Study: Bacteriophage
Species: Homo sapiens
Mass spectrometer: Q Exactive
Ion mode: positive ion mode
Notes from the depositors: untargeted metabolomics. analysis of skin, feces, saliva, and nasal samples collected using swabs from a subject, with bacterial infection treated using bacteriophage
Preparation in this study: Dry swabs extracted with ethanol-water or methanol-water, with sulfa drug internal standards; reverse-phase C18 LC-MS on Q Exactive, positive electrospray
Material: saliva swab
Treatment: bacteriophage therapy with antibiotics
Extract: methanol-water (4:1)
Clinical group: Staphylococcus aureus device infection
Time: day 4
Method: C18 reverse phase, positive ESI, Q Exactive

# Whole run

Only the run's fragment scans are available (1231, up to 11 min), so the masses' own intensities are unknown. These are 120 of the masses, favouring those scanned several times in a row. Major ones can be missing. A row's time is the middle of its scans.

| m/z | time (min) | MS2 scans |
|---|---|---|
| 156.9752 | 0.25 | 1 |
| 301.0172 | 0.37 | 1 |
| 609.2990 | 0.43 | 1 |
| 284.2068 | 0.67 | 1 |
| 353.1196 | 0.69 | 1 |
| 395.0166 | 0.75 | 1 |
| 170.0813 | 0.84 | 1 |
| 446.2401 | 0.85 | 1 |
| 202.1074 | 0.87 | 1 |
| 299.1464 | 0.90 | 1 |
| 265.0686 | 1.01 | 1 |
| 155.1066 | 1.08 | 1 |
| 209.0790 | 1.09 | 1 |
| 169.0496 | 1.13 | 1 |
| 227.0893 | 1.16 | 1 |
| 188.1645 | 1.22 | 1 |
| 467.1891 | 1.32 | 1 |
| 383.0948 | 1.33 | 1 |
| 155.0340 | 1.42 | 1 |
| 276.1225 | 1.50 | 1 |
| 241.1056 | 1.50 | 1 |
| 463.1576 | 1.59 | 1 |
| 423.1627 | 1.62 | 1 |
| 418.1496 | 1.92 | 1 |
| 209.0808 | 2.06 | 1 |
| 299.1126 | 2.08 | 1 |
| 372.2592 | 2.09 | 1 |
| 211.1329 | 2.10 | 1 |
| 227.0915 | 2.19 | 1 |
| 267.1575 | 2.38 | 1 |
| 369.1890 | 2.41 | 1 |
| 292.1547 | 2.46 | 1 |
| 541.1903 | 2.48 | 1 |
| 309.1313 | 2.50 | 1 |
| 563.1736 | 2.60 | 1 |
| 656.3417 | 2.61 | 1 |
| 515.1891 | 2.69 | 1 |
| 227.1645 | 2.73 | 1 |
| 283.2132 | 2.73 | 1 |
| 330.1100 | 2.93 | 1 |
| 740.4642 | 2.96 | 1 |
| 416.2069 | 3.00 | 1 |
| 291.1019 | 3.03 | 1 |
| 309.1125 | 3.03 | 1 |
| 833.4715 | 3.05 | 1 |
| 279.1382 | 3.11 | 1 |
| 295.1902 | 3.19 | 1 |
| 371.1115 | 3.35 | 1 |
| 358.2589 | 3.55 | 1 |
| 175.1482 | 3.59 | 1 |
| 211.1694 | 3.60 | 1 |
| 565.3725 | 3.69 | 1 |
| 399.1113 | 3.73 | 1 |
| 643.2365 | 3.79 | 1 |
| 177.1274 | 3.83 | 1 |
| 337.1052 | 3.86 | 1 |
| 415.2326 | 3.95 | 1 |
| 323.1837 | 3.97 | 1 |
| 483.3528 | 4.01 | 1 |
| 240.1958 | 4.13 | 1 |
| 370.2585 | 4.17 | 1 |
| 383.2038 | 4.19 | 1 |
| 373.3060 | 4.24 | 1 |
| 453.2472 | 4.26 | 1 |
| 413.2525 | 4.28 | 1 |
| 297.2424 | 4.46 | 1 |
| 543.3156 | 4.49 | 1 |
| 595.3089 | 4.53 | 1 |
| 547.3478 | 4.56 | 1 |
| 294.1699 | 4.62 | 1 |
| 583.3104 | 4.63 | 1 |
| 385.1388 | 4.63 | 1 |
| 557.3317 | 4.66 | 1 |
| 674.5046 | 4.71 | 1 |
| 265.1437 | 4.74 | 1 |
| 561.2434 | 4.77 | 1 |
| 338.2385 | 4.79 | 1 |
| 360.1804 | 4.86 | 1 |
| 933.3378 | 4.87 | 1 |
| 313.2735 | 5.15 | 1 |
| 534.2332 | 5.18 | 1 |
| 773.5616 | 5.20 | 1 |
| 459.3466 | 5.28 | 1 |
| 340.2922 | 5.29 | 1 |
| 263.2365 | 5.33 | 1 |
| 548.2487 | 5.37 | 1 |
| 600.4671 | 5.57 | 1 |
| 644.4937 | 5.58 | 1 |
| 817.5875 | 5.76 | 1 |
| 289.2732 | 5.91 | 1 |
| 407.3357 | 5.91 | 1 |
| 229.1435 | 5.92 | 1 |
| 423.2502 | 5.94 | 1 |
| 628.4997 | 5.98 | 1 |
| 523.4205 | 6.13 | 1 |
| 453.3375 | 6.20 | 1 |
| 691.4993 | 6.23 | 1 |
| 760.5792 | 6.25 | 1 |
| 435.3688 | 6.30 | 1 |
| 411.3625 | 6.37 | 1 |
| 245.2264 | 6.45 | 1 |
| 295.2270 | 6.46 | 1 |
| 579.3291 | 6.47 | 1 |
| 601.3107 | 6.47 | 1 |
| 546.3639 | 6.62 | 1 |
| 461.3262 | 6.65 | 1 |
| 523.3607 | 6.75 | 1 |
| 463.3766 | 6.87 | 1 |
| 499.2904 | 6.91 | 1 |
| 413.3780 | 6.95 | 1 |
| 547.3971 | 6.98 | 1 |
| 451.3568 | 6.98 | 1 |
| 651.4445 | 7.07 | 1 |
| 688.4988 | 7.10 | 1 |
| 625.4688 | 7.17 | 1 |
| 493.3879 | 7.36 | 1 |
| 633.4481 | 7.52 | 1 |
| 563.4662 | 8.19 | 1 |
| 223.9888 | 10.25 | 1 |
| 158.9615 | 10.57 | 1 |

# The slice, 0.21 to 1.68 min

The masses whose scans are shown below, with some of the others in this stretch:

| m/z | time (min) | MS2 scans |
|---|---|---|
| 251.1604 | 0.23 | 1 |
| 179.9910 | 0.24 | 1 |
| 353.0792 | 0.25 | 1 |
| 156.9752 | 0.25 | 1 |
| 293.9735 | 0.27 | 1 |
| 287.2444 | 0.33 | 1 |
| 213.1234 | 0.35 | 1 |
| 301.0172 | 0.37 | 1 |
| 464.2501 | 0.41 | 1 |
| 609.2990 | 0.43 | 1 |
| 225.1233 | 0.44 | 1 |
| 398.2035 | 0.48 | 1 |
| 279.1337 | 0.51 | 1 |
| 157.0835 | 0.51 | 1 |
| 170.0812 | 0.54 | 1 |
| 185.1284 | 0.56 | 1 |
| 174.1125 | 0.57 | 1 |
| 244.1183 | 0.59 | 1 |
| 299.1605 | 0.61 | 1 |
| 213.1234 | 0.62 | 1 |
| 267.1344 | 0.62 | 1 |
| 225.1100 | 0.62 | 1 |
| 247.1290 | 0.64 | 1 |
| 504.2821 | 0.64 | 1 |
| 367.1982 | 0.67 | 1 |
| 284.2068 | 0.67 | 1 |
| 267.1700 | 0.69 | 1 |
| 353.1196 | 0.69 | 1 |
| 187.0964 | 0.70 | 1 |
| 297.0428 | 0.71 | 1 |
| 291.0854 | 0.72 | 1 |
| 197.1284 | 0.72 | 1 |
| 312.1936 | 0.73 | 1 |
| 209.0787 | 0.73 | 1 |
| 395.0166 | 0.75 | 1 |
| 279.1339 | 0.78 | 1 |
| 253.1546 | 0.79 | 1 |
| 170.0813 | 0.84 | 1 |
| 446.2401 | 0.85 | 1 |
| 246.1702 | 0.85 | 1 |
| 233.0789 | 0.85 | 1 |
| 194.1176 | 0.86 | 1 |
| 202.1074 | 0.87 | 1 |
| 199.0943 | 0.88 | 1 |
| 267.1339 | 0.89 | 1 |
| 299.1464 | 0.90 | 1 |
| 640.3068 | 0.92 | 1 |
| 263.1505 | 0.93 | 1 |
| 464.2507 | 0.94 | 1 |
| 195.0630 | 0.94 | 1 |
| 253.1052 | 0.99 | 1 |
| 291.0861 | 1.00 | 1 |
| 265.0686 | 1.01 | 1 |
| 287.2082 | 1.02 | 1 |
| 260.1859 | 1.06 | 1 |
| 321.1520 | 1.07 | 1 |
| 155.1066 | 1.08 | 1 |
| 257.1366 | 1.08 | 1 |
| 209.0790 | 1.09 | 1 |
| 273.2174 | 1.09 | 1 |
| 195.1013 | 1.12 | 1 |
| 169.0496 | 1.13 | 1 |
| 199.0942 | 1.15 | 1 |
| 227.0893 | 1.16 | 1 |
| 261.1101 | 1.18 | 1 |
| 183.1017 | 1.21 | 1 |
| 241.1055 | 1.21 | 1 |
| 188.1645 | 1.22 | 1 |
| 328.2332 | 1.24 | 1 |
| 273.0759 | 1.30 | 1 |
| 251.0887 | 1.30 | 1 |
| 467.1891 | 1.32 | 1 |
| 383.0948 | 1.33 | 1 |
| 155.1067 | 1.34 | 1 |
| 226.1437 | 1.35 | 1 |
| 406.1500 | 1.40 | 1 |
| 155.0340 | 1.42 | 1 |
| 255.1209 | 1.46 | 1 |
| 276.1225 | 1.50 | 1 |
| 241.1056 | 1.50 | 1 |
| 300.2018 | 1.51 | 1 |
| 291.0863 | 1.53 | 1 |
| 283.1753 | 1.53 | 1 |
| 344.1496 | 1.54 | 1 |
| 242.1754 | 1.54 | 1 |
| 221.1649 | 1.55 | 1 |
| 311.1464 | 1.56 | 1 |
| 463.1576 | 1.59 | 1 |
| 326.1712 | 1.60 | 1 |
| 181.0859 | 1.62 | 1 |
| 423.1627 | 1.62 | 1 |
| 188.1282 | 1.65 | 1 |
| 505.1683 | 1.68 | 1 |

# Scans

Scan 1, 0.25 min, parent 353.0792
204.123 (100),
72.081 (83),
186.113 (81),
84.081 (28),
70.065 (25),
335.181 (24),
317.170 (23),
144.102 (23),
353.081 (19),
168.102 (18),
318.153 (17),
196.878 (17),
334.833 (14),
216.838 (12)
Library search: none. No confident formula. Small ions: 144.102 C7H14NO2+, 84.081 C5H10N+, 72.081 C4H10N+, 70.065 C4H8N+.

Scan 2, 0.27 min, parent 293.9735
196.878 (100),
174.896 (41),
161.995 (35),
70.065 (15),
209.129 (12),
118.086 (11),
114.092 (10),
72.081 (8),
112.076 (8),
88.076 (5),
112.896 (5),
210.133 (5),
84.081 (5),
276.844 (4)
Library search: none. No confident formula. Small ions: 72.081 C4H10N+, 70.065 C4H8N+.

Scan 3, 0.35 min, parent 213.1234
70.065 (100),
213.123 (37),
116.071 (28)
Likely Pro-Pro, O=C(O)C1CCCN1C(=O)C1CCCN1 or a close isomer (C10H16N2O3, [M+H]+). (p = 0.74).
Peak assignments:
- 70.065 = C4H8N+
- 116.071 = C5H10NO2+ (loss of C5H7NO)
- 213.123 = C10H17N2O3+ precursor

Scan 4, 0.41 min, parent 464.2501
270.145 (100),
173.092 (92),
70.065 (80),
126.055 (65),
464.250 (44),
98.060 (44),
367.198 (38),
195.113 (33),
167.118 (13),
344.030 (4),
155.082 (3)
Likely O=C(O)CNC(=O)C1CCCN1C(=O)C1CCCN1C(=O)C1CCCN1C(=O)C1CCCN1 or a close isomer (C22H33N5O6, [M+H]+). (p = 0.74). Class: Polypeptides.
Peak assignments:
- 70.065 = C4H8N+
- 98.060 = C5H8NO+
- 126.055 = C6H8NO2+
- 167.118 = C9H15N2O+
- 173.092 = C7H13N2O3+
- 195.113 = C10H15N2O2+
- 270.145 = C12H20N3O4+
- 367.198 = C17H27N4O5+ (loss of C5H7NO)
- 464.250 = C22H34N5O6+ precursor

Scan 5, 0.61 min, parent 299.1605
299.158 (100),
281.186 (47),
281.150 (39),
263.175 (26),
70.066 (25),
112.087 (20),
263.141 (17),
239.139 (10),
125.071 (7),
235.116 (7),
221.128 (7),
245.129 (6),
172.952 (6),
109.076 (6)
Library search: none. No confident formula. Mass differences fit H2O to 281.150, 3 H2O to 245.129, C2H4O2 to 239.139. Small ions: 125.071 C6H9N2O+, 112.087 C5H10N3+, 109.076 C6H9N2+, 70.066 C4H8N+.

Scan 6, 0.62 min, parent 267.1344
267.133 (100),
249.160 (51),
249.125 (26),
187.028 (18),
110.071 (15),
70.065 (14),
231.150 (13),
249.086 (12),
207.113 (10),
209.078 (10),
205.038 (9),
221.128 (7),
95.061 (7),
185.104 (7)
Best ion formula, uncertain: C13H19N2O4+. This scan alone may not settle the call.

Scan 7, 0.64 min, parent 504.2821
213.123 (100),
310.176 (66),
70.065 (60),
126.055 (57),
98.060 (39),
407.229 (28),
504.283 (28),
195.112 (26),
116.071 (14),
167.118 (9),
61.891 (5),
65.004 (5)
Likely O=C(O)C1CCCN1C(=O)C1CCCN1C(=O)C1CCCN1C(=O)C1CCCN1C(=O)C1CCCN1 or a close isomer (C25H37N5O6, [M+H]+). (p = 0.79).
Peak assignments:
- 70.065 = C4H8N+
- 98.060 = C5H8NO+
- 116.071 = C5H10NO2+
- 126.055 = C6H8NO2+
- 167.118 = C9H15N2O+
- 195.112 = C10H15N2O2+
- 213.123 = C10H17N2O3+
- 310.176 = C15H24N3O4+
- 407.229 = C20H31N4O5+ (loss of C5H7NO)
- 504.283 = C25H38N5O6+ precursor

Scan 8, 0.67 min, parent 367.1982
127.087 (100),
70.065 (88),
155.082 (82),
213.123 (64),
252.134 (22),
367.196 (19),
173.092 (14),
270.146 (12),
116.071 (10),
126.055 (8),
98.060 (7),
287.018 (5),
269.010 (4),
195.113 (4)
[M+H]+ of C17H26N4O5; a weak lead is NCC(=O)N1CCCC1C(=O)N1CCCC1C(=O)N1CCCC1C(=O)O or something close to it. (p = 0.65).
Peak assignments:
- 70.065 = C4H8N+
- 98.060 = C5H8NO+
- 116.071 = C5H10NO2+
- 126.055 = C6H8NO2+
- 127.087 = C6H11N2O+
- 155.082 = C7H11N2O2+
- 173.092 = C7H13N2O3+
- 195.113 = C10H15N2O2+
- 213.123 = C10H17N2O3+
- 252.134 = C12H18N3O3+
- 270.146 = C12H20N3O4+ (loss of C5H7NO)
- 367.196 = C17H27N4O5+ precursor

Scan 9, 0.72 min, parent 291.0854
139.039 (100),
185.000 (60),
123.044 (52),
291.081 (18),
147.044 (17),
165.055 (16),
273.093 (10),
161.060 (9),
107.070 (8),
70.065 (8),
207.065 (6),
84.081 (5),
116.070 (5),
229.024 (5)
[M+H]+ of C15H14O6, probably epicatechin, Oc1cc(O)c2c(c1)OC(c1ccc(O)c(O)c1)C(O)C2. (p = 0.79).
Ranked candidates for C15H14O6 [M+H]+:
- epicatechin, Oc1cc(O)c2c(c1)OC(c1ccc(O)c(O)c1)C(O)C2 79%
- not listed 21%
Peak assignments:
- 123.044 = C7H7O2+
- 139.039 = C7H7O3+
- 147.044 = C9H7O2+
- 161.060 = C10H9O2+
- 165.055 = C9H9O3+
- 207.065 = C11H11O4+ (loss of C4H4O2)

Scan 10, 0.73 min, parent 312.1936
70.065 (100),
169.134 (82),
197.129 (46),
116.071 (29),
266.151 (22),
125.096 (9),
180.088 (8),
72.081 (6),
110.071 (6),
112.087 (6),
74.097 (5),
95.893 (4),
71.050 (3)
[M+H]+ of C15H25N3O4; a weak lead is Pro-Val-Pro, CC(C)C(NC(=O)C1CCCN1)C(=O)N1CCCC1C(=O)O or something close to it. (p = 0.62).
Peak assignments:
- 70.065 = C4H8N+
- 72.081 = C4H10N+
- 74.097 = C4H12N+
- 110.071 = C5H8N3+
- 112.087 = C5H10N3+
- 116.071 = C5H10NO2+
- 125.096 = C8H13O+
- 169.134 = C9H17N2O+
- 197.129 = C10H17N2O2+
- 266.151 = C13H20N3O3+ (loss of C2H6O)

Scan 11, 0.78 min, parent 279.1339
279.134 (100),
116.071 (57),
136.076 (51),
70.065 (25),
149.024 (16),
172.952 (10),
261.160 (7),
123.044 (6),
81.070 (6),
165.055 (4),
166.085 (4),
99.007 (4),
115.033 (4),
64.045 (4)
Likely tyrosyl-proline, NC(Cc1ccc(O)cc1)C(=O)N1CCCC1C(=O)O or a close isomer (C14H18N2O4, [M+H]+). (p = 0.74).
Peak assignments:
- 70.065 = C4H8N+
- 81.070 = C6H9+
- 99.007 = C4H3O3+
- 116.071 = C5H10NO2+
- 123.044 = C7H7O2+
- 136.076 = C8H10NO+
- 149.024 = C8H5O3+
- 165.055 = C9H9O3+
- 166.085 = C9H12NO2+
- 279.134 = C14H19N2O4+ precursor

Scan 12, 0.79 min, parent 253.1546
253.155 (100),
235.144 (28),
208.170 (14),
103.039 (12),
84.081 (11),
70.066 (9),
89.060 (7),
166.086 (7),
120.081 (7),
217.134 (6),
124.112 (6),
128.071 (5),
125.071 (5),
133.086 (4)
Best ion formula, uncertain: C13H21N2O3+. This spectrum alone may not be enough to confirm it. (p = 0.66).
Peak assignments:
- 70.066 = C4H8N+
- 84.081 = C5H10N+
- 103.039 = C4H7O3+
- 120.081 = C8H10N+
- 124.112 = C8H14N+
- 125.071 = C6H9N2O+
- 128.071 = C6H10NO2+
- 166.086 = C9H12NO2+ (loss of C4H9NO)
- 217.134 = C13H17N2O+ (loss of 2 H2O)
- 235.144 = C13H19N2O2+ (loss of H2O)
- 253.155 = C13H21N2O3+ precursor

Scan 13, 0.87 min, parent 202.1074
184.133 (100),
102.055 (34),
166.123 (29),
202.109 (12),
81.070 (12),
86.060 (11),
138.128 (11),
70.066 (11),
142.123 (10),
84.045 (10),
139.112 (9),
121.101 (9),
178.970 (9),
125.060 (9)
Composition C9H16NO4+; not identified further. This scan alone may not settle the call.

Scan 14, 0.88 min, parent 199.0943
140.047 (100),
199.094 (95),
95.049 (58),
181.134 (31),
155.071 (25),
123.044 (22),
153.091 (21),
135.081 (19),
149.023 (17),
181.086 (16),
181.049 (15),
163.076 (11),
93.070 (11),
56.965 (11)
Best ion formula, uncertain: C8H16NaO4+. This ion alone may not settle the call.

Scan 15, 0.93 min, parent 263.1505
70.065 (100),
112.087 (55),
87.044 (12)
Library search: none. Formula candidates: C13H19N4O2+ 0.76. Assuming C13H19N4O2+: assigned ions: 112.087 C5H10N3+, 87.044 C4H7O2+, 70.065 C4H8N+.

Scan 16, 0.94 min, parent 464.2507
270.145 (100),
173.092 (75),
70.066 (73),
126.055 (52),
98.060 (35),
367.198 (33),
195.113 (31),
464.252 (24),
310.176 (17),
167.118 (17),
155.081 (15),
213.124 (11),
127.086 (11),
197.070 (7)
Likely O=C(O)CNC(=O)C1CCCN1C(=O)C1CCCN1C(=O)C1CCCN1C(=O)C1CCCN1 or a close isomer (C22H33N5O6, [M+H]+). (p = 0.73).
Peak assignments:
- 70.066 = C4H8N+
- 98.060 = C5H8NO+
- 126.055 = C6H8NO2+
- 127.086 = C6H11N2O+
- 155.081 = C7H11N2O2+
- 167.118 = C9H15N2O+
- 173.092 = C7H13N2O3+
- 195.113 = C10H15N2O2+
- 213.124 = C10H17N2O3+
- 270.145 = C12H20N3O4+
- 310.176 = C15H24N3O4+
- 367.198 = C17H27N4O5+ (loss of C5H7NO)
- 464.252 = C22H34N5O6+ precursor

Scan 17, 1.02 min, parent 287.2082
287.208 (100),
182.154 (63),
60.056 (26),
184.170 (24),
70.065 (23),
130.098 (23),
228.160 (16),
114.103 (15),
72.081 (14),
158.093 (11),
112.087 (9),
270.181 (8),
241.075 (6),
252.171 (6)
C13H27N4O3+; most likely C13H26N4O3 as [M+H]+. No structure assigned. (p = 0.98).
Peak assignments:
- 70.065 = C4H8N+
- 72.081 = C4H10N+
- 112.087 = C5H10N3+
- 114.103 = C5H12N3+
- 130.098 = C5H12N3O+
- 158.093 = C6H12N3O2+
- 182.154 = C11H20NO+
- 184.170 = C11H22NO+
- 228.160 = C12H22NO3+ (loss of CH5N3)
- 252.171 = C13H22N3O2+ (loss of H2O + NH3)
- 270.181 = C13H24N3O3+ (loss of NH3)
- 287.208 = C13H27N4O3+ precursor

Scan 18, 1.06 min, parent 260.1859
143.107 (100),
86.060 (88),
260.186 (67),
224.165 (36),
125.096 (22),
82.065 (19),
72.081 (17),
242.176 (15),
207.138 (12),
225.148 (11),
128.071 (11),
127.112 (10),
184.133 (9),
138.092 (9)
Composition C13H26NO4+; not identified further. (p = 0.93).
Peak assignments:
- 72.081 = C4H10N+
- 82.065 = C5H8N+
- 86.060 = C4H8NO+
- 125.096 = C8H13O+
- 127.112 = C8H15O+
- 128.071 = C6H10NO2+
- 138.092 = C8H12NO+
- 143.107 = C8H15O2+
- 184.133 = C10H18NO2+ (loss of C3H8O2)
- 207.138 = C13H19O2+ (loss of 2 H2O + NH3)
- 224.165 = C13H22NO2+ (loss of 2 H2O)
- 225.148 = C13H21O3+ (loss of H2O + NH3)
- 242.176 = C13H24NO3+ (loss of H2O)
- 260.186 = C13H26NO4+ precursor

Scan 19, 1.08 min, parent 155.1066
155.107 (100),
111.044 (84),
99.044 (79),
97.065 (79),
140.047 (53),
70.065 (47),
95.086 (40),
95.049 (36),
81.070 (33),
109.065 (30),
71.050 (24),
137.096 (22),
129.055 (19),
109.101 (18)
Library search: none. No confident formula. Mass differences fit H2O to 137.096, C2H6O to 109.065, C4H8 to 99.044, C2H4O2 to 95.086. Small ions: 137.096 C9H13O+, 111.044 C6H7O2+, 109.101 C8H13+, 109.065 C7H9O+, 99.044 C5H7O2+, 97.065 C6H9O+, 95.086 C7H11+, 95.049 C6H7O+, 81.070 C6H9+, 71.050 C4H7O+.

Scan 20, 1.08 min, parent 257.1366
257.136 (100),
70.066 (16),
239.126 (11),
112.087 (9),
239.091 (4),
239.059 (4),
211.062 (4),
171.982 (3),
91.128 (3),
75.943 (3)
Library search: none. Formula candidates: C9H17N6O3+ 0.21. Mass differences fit H2O to 239.126. Small ions: 112.087 C5H10N3+, 70.066 C4H8N+.

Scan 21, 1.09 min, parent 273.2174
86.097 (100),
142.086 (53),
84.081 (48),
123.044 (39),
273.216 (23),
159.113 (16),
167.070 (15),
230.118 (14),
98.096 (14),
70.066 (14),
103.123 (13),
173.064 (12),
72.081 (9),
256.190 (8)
C14H29N2O3+; most likely C14H28N2O3 as [M+H]+. No structure assigned. (p = 0.85).
Peak assignments:
- 70.066 = C4H8N+
- 72.081 = C4H10N+
- 84.081 = C5H10N+
- 86.097 = C5H12N+
- 98.096 = C6H12N+
- 103.123 = C5H15N2+
- 123.044 = C7H7O2+
- 142.086 = C7H12NO2+
- 159.113 = C7H15N2O2+
- 256.190 = C14H26NO3+ (loss of NH3)
- 273.216 = C14H29N2O3+ precursor

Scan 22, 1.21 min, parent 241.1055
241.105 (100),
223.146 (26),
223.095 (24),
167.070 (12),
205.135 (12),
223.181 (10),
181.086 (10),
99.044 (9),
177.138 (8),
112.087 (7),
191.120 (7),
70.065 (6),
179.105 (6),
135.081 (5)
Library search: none. No confident formula. Mass differences fit H2O to 223.095, C2H4O2 to 181.086. Small ions: 135.081 C9H11O+, 112.087 C5H10N3+, 99.044 C5H7O2+, 70.065 C4H8N+.

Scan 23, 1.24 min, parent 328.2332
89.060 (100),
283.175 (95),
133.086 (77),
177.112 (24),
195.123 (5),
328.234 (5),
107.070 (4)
[M+NH4]+ of C14H30O7; best candidate, uncertain: CCOCCOCCOCCOCCOCCOCCO. (p = 0.63).
Ranked candidates for C14H30O7 [M+NH4]+:
- CCOCCOCCOCCOCCOCCOCCO 63%
- not listed 37%
Peak assignments:
- 89.060 = C4H9O2+
- 107.070 = C4H11O3+
- 133.086 = C6H13O3+
- 177.112 = C8H17O4+
- 195.123 = C8H19O5+
- 283.175 = C12H27O7+ (loss of C2H7N)
- 328.234 = C14H34NO7+ precursor

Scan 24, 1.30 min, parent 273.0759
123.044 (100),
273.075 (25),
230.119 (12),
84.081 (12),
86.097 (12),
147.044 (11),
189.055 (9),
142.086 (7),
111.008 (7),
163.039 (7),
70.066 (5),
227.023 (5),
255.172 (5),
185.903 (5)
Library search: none. No confident formula. Small ions: 123.044 C7H7O2+, 111.008 C5H3O3+, 86.097 C5H12N+, 84.081 C5H10N+, 70.066 C4H8N+.

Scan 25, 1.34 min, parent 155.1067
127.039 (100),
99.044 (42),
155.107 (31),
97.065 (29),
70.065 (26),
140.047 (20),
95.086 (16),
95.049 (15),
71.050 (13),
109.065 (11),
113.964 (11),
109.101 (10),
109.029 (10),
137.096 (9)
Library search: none. No confident formula. Mass differences fit CH2O2 to 109.101, C2H6O to 109.065, C4H8 to 99.044, C2H4O2 to 95.086. Small ions: 137.096 C9H13O+, 109.101 C8H13+, 109.065 C7H9O+, 99.044 C5H7O2+, 97.065 C6H9O+, 95.086 C7H11+, 95.049 C6H7O+, 71.050 C4H7O+.

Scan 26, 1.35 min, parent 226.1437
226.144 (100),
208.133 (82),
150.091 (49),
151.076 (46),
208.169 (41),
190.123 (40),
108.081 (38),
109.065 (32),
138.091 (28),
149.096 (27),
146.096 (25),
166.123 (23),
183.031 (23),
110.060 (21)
Best ion formula, uncertain: C12H20NO3+. (p = 0.70).
Peak assignments:
- 108.081 = C7H10N+
- 109.065 = C7H9O+
- 110.060 = C6H8NO+
- 138.091 = C8H12NO+ (loss of C4H8O2)
- 146.096 = C10H12N+
- 149.096 = C10H13O+ (loss of C2H7NO2)
- 150.091 = C9H12NO+ (loss of C3H8O2)
- 151.076 = C9H11O2+ (loss of C3H9NO)
- 166.123 = C10H16NO+ (loss of C2H4O2)
- 190.123 = C12H16NO+ (loss of 2 H2O)
- 208.133 = C12H18NO2+ (loss of H2O)
- 226.144 = C12H20NO3+ precursor

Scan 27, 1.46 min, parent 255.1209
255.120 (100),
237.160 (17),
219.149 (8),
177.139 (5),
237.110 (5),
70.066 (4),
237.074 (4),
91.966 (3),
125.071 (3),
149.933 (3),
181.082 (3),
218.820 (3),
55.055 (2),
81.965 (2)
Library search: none. No confident formula. Mass differences fit H2O to 237.110. Small ions: 125.071 C6H9N2O+, 70.066 C4H8N+.

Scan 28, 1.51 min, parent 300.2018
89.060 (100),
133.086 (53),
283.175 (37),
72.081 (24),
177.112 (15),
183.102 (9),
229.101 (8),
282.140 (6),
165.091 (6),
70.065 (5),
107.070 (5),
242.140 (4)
Composition C12H30NO7+; not identified further. (p = 1.00).
Peak assignments:
- 89.060 = C4H9O2+
- 107.070 = C4H11O3+
- 133.086 = C6H13O3+
- 165.091 = C10H13O2+
- 183.102 = C10H15O3+
- 283.175 = C12H27O7+ (loss of NH3)

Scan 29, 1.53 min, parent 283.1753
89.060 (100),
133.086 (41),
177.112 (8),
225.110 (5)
Putatively Hexaethylene glycol (C12H26O7, [M+H]+): OCCOCCOCCOCCOCCOCCO.
Peak assignments:
- 89.060 = C4H9O2+
- 133.086 = C6H13O3+
- 177.112 = C8H17O4+

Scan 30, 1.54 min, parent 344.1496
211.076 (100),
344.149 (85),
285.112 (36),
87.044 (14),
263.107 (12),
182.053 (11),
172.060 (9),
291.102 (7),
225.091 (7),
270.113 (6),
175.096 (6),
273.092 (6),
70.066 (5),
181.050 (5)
Best ion formula, uncertain: C19H22NO5+. (p = 0.84).
Peak assignments:
- 70.066 = C4H8N+
- 87.044 = C4H7O2+
- 172.060 = C7H10NO4+
- 175.096 = C8H15O4+
- 181.050 = C9H9O4+
- 211.076 = C14H11O2+
- 225.091 = C15H13O2+
- 263.107 = C18H15O2+
- 270.113 = C16H16NO3+ (loss of C3H6O2)
- 273.092 = C19H13O2+
- 285.112 = C17H17O4+ (loss of C2H5NO)
- 291.102 = C19H15O3+ (loss of 2 H2O + NH3)
- 344.149 = C19H22NO5+ precursor

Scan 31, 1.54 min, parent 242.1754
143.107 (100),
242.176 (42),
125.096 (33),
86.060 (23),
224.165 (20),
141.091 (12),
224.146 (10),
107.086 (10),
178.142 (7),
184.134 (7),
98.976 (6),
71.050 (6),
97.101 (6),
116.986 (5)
Best ion formula, uncertain: C13H24NO3+. (p = 0.53).
Peak assignments:
- 71.050 = C4H7O+
- 86.060 = C4H8NO+
- 97.101 = C7H13+
- 107.086 = C8H11+
- 125.096 = C8H13O+
- 141.091 = C8H13O2+
- 143.107 = C8H15O2+ (loss of C5H9NO)
- 184.134 = C10H18NO2+ (loss of C3H6O)
- 224.165 = C13H22NO2+ (loss of H2O)
- 242.176 = C13H24NO3+ precursor

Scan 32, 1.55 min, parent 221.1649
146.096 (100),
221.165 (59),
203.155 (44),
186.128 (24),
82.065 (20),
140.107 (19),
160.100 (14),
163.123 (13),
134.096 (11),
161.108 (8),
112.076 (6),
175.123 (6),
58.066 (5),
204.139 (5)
Composition C13H21N2O+; not identified further. (p = 0.96).
Peak assignments:
- 58.066 = C3H8N+
- 82.065 = C5H8N+
- 112.076 = C6H10NO+
- 134.096 = C9H12N+ (loss of C4H9NO)
- 140.107 = C8H14NO+ (loss of C5H7N)
- 146.096 = C10H12N+ (loss of C3H9NO)
- 160.100 = C10H12N2+•
- 161.108 = C10H13N2+ (loss of C3H8O)
- 163.123 = C10H15N2+ (loss of C3H6O)
- 175.123 = C11H15N2+ (loss of C2H6O)
- 186.128 = C13H16N+ (loss of H2O + NH3)
- 203.155 = C13H19N2+ (loss of H2O)
- 204.139 = C13H18NO+ (loss of NH3)
- 221.165 = C13H21N2O+ precursor

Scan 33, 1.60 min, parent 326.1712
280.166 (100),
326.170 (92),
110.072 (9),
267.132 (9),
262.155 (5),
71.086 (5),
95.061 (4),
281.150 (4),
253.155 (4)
C15H24N3O5+; most likely C15H23N3O5 as [M+H]+. No structure assigned. (p = 0.79).
Ranked candidates for C15H23N3O5 [M+H]+:
- O=C(O)CCCCCCCC(=O)NC(Cc1cnc[nH]1)C(=O)O (in silico) 20%
- not listed 80%
Peak assignments:
- 71.086 = C5H11+
- 95.061 = C5H7N2+
- 110.072 = C5H8N3+
- 262.155 = C14H20N3O2+ (loss of CH2O2 + H2O)
- 280.166 = C14H22N3O3+ (loss of CH2O2)
- 326.170 = C15H24N3O5+ precursor

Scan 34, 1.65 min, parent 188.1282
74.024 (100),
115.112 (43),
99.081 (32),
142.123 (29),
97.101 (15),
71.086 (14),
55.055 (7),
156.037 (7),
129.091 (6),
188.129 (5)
[M+H]+ of C9H17NO3; best candidate, uncertain: 2-amino-4-oxononanoic acid, CCCCCC(=O)CC(N)C(=O)O. (p = 0.69).
Ranked candidates for C9H17NO3 [M+H]+:
- 2-amino-4-oxononanoic acid, CCCCCC(=O)CC(N)C(=O)O 69%
- not listed 31%
Peak assignments:
- 55.055 = C4H7+
- 71.086 = C5H11+
- 74.024 = C2H4NO2+
- 97.101 = C7H13+ (loss of C2H5NO3)
- 99.081 = C6H11O+ (loss of C3H7NO2)
- 115.112 = C7H15O+ (loss of C2H3NO2)
- 129.091 = C7H13O2+ (loss of C2H5NO)
- 142.123 = C8H16NO+ (loss of CH2O2)
- 188.129 = C9H18NO3+ precursor

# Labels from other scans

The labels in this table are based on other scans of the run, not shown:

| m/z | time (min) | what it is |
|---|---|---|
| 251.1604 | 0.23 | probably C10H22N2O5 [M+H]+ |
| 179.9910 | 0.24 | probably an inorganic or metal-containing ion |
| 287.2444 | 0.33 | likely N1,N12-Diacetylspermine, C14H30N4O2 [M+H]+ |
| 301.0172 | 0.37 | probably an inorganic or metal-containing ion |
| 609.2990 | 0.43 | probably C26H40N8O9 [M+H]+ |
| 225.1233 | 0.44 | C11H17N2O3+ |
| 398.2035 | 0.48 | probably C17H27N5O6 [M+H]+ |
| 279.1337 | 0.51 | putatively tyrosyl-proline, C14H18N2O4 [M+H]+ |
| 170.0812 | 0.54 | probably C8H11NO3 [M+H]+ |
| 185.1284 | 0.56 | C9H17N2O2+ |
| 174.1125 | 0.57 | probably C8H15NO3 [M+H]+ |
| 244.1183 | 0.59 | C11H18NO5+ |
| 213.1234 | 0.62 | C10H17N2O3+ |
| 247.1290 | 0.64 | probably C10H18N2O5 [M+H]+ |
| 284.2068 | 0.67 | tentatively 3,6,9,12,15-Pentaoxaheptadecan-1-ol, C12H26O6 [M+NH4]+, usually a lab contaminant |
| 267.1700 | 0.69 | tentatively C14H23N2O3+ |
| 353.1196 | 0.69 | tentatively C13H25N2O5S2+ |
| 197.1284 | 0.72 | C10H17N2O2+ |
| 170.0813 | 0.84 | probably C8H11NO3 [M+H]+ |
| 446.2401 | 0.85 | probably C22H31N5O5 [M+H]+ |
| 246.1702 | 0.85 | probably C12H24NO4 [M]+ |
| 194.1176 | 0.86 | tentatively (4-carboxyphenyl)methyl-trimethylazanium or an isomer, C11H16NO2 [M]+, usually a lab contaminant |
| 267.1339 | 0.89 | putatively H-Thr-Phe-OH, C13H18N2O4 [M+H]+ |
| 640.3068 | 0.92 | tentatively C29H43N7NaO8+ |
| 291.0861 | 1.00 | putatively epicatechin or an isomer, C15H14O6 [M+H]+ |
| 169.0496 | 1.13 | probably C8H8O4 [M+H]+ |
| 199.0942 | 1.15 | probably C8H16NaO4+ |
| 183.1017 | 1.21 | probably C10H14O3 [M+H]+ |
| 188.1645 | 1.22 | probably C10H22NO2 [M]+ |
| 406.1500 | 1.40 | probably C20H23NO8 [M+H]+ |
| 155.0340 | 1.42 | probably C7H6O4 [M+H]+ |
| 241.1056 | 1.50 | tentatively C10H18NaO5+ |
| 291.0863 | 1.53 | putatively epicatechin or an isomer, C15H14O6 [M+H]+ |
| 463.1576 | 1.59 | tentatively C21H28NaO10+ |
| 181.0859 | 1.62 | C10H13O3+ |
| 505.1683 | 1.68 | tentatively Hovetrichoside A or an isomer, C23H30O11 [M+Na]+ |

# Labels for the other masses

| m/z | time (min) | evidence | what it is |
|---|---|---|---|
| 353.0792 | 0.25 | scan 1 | unknown |
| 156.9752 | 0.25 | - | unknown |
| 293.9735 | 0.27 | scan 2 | unknown |
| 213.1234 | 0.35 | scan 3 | likely Pro-Pro or an isomer, C10H16N2O3 [M+H]+ |
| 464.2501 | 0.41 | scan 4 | likely O=C(O)CNC(=O)C1CCCN1C(=O)C1CCCN1C(=O)C1CCCN1C(=O)C1CCCN1 or an isomer, C22H33N5O6 [M+H]+ |
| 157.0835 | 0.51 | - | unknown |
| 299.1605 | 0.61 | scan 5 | unknown |
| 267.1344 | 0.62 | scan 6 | tentatively C13H19N2O4+ |
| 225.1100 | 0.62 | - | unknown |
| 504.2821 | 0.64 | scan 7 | likely O=C(O)C1CCCN1C(=O)C1CCCN1C(=O)C1CCCN1C(=O)C1CCCN1C(=O)C1CCCN1 or an isomer, C25H37N5O6 [M+H]+ |
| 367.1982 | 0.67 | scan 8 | tentatively NCC(=O)N1CCCC1C(=O)N1CCCC1C(=O)N1CCCC1C(=O)O or an isomer, C17H26N4O5 [M+H]+ |
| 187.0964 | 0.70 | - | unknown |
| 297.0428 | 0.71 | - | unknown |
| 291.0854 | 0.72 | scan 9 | likely epicatechin, C15H14O6 [M+H]+ |
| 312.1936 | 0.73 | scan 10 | tentatively Pro-Val-Pro or an isomer, C15H25N3O4 [M+H]+ |
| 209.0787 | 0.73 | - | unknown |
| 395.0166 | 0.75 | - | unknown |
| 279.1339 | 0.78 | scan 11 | likely tyrosyl-proline or an isomer, C14H18N2O4 [M+H]+ |
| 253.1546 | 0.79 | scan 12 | tentatively C13H21N2O3+ |
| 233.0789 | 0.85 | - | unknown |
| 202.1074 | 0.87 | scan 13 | probably C9H16NO4+ |
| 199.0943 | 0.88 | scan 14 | tentatively C8H16NaO4+ |
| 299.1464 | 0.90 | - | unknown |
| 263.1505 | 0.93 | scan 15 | unknown |
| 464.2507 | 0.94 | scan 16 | likely O=C(O)CNC(=O)C1CCCN1C(=O)C1CCCN1C(=O)C1CCCN1C(=O)C1CCCN1 or an isomer, C22H33N5O6 [M+H]+ |
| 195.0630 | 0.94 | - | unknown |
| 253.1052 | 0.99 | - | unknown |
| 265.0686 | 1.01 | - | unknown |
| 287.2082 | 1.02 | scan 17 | probably C13H26N4O3 [M+H]+ |
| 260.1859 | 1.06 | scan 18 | C13H26NO4+ |
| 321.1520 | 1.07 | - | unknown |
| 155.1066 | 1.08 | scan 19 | unknown |
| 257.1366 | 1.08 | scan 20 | unknown |
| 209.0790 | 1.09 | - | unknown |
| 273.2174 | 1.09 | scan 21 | probably C14H28N2O3 [M+H]+ |
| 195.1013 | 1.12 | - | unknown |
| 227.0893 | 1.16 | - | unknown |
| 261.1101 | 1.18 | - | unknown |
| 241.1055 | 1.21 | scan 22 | unknown |
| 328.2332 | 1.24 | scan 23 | tentatively CCOCCOCCOCCOCCOCCOCCO, C14H30O7 [M+NH4]+, usually a lab contaminant |
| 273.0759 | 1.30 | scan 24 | unknown |
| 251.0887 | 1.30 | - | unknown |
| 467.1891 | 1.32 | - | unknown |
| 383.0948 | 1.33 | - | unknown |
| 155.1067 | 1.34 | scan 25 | unknown |
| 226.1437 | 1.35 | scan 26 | tentatively C12H20NO3+ |
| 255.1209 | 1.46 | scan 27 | unknown |
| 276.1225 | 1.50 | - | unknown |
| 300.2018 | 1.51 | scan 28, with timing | probably [M+NH4]+ of the molecule that gives 283.1753 (putatively Hexaethylene glycol), usually a lab contaminant |
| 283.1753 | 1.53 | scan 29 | putatively Hexaethylene glycol, C12H26O7 [M+H]+, usually a lab contaminant |
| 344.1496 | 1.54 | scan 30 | tentatively C19H22NO5+ |
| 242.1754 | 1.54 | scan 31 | tentatively C13H24NO3+ |
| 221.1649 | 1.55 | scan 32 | C13H21N2O+ |
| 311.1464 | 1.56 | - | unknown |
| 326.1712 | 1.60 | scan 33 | probably C15H23N3O5 [M+H]+ |
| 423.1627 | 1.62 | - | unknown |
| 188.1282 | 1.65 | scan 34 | tentatively 2-amino-4-oxononanoic acid, C9H17NO3 [M+H]+ |

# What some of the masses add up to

- At 1.53 min, 2 masses probably come from one molecule, putatively Hexaethylene glycol (C12H26O7), usually a lab contaminant: 283.1753 [M+H]+ and 300.2018 [M+NH4]+.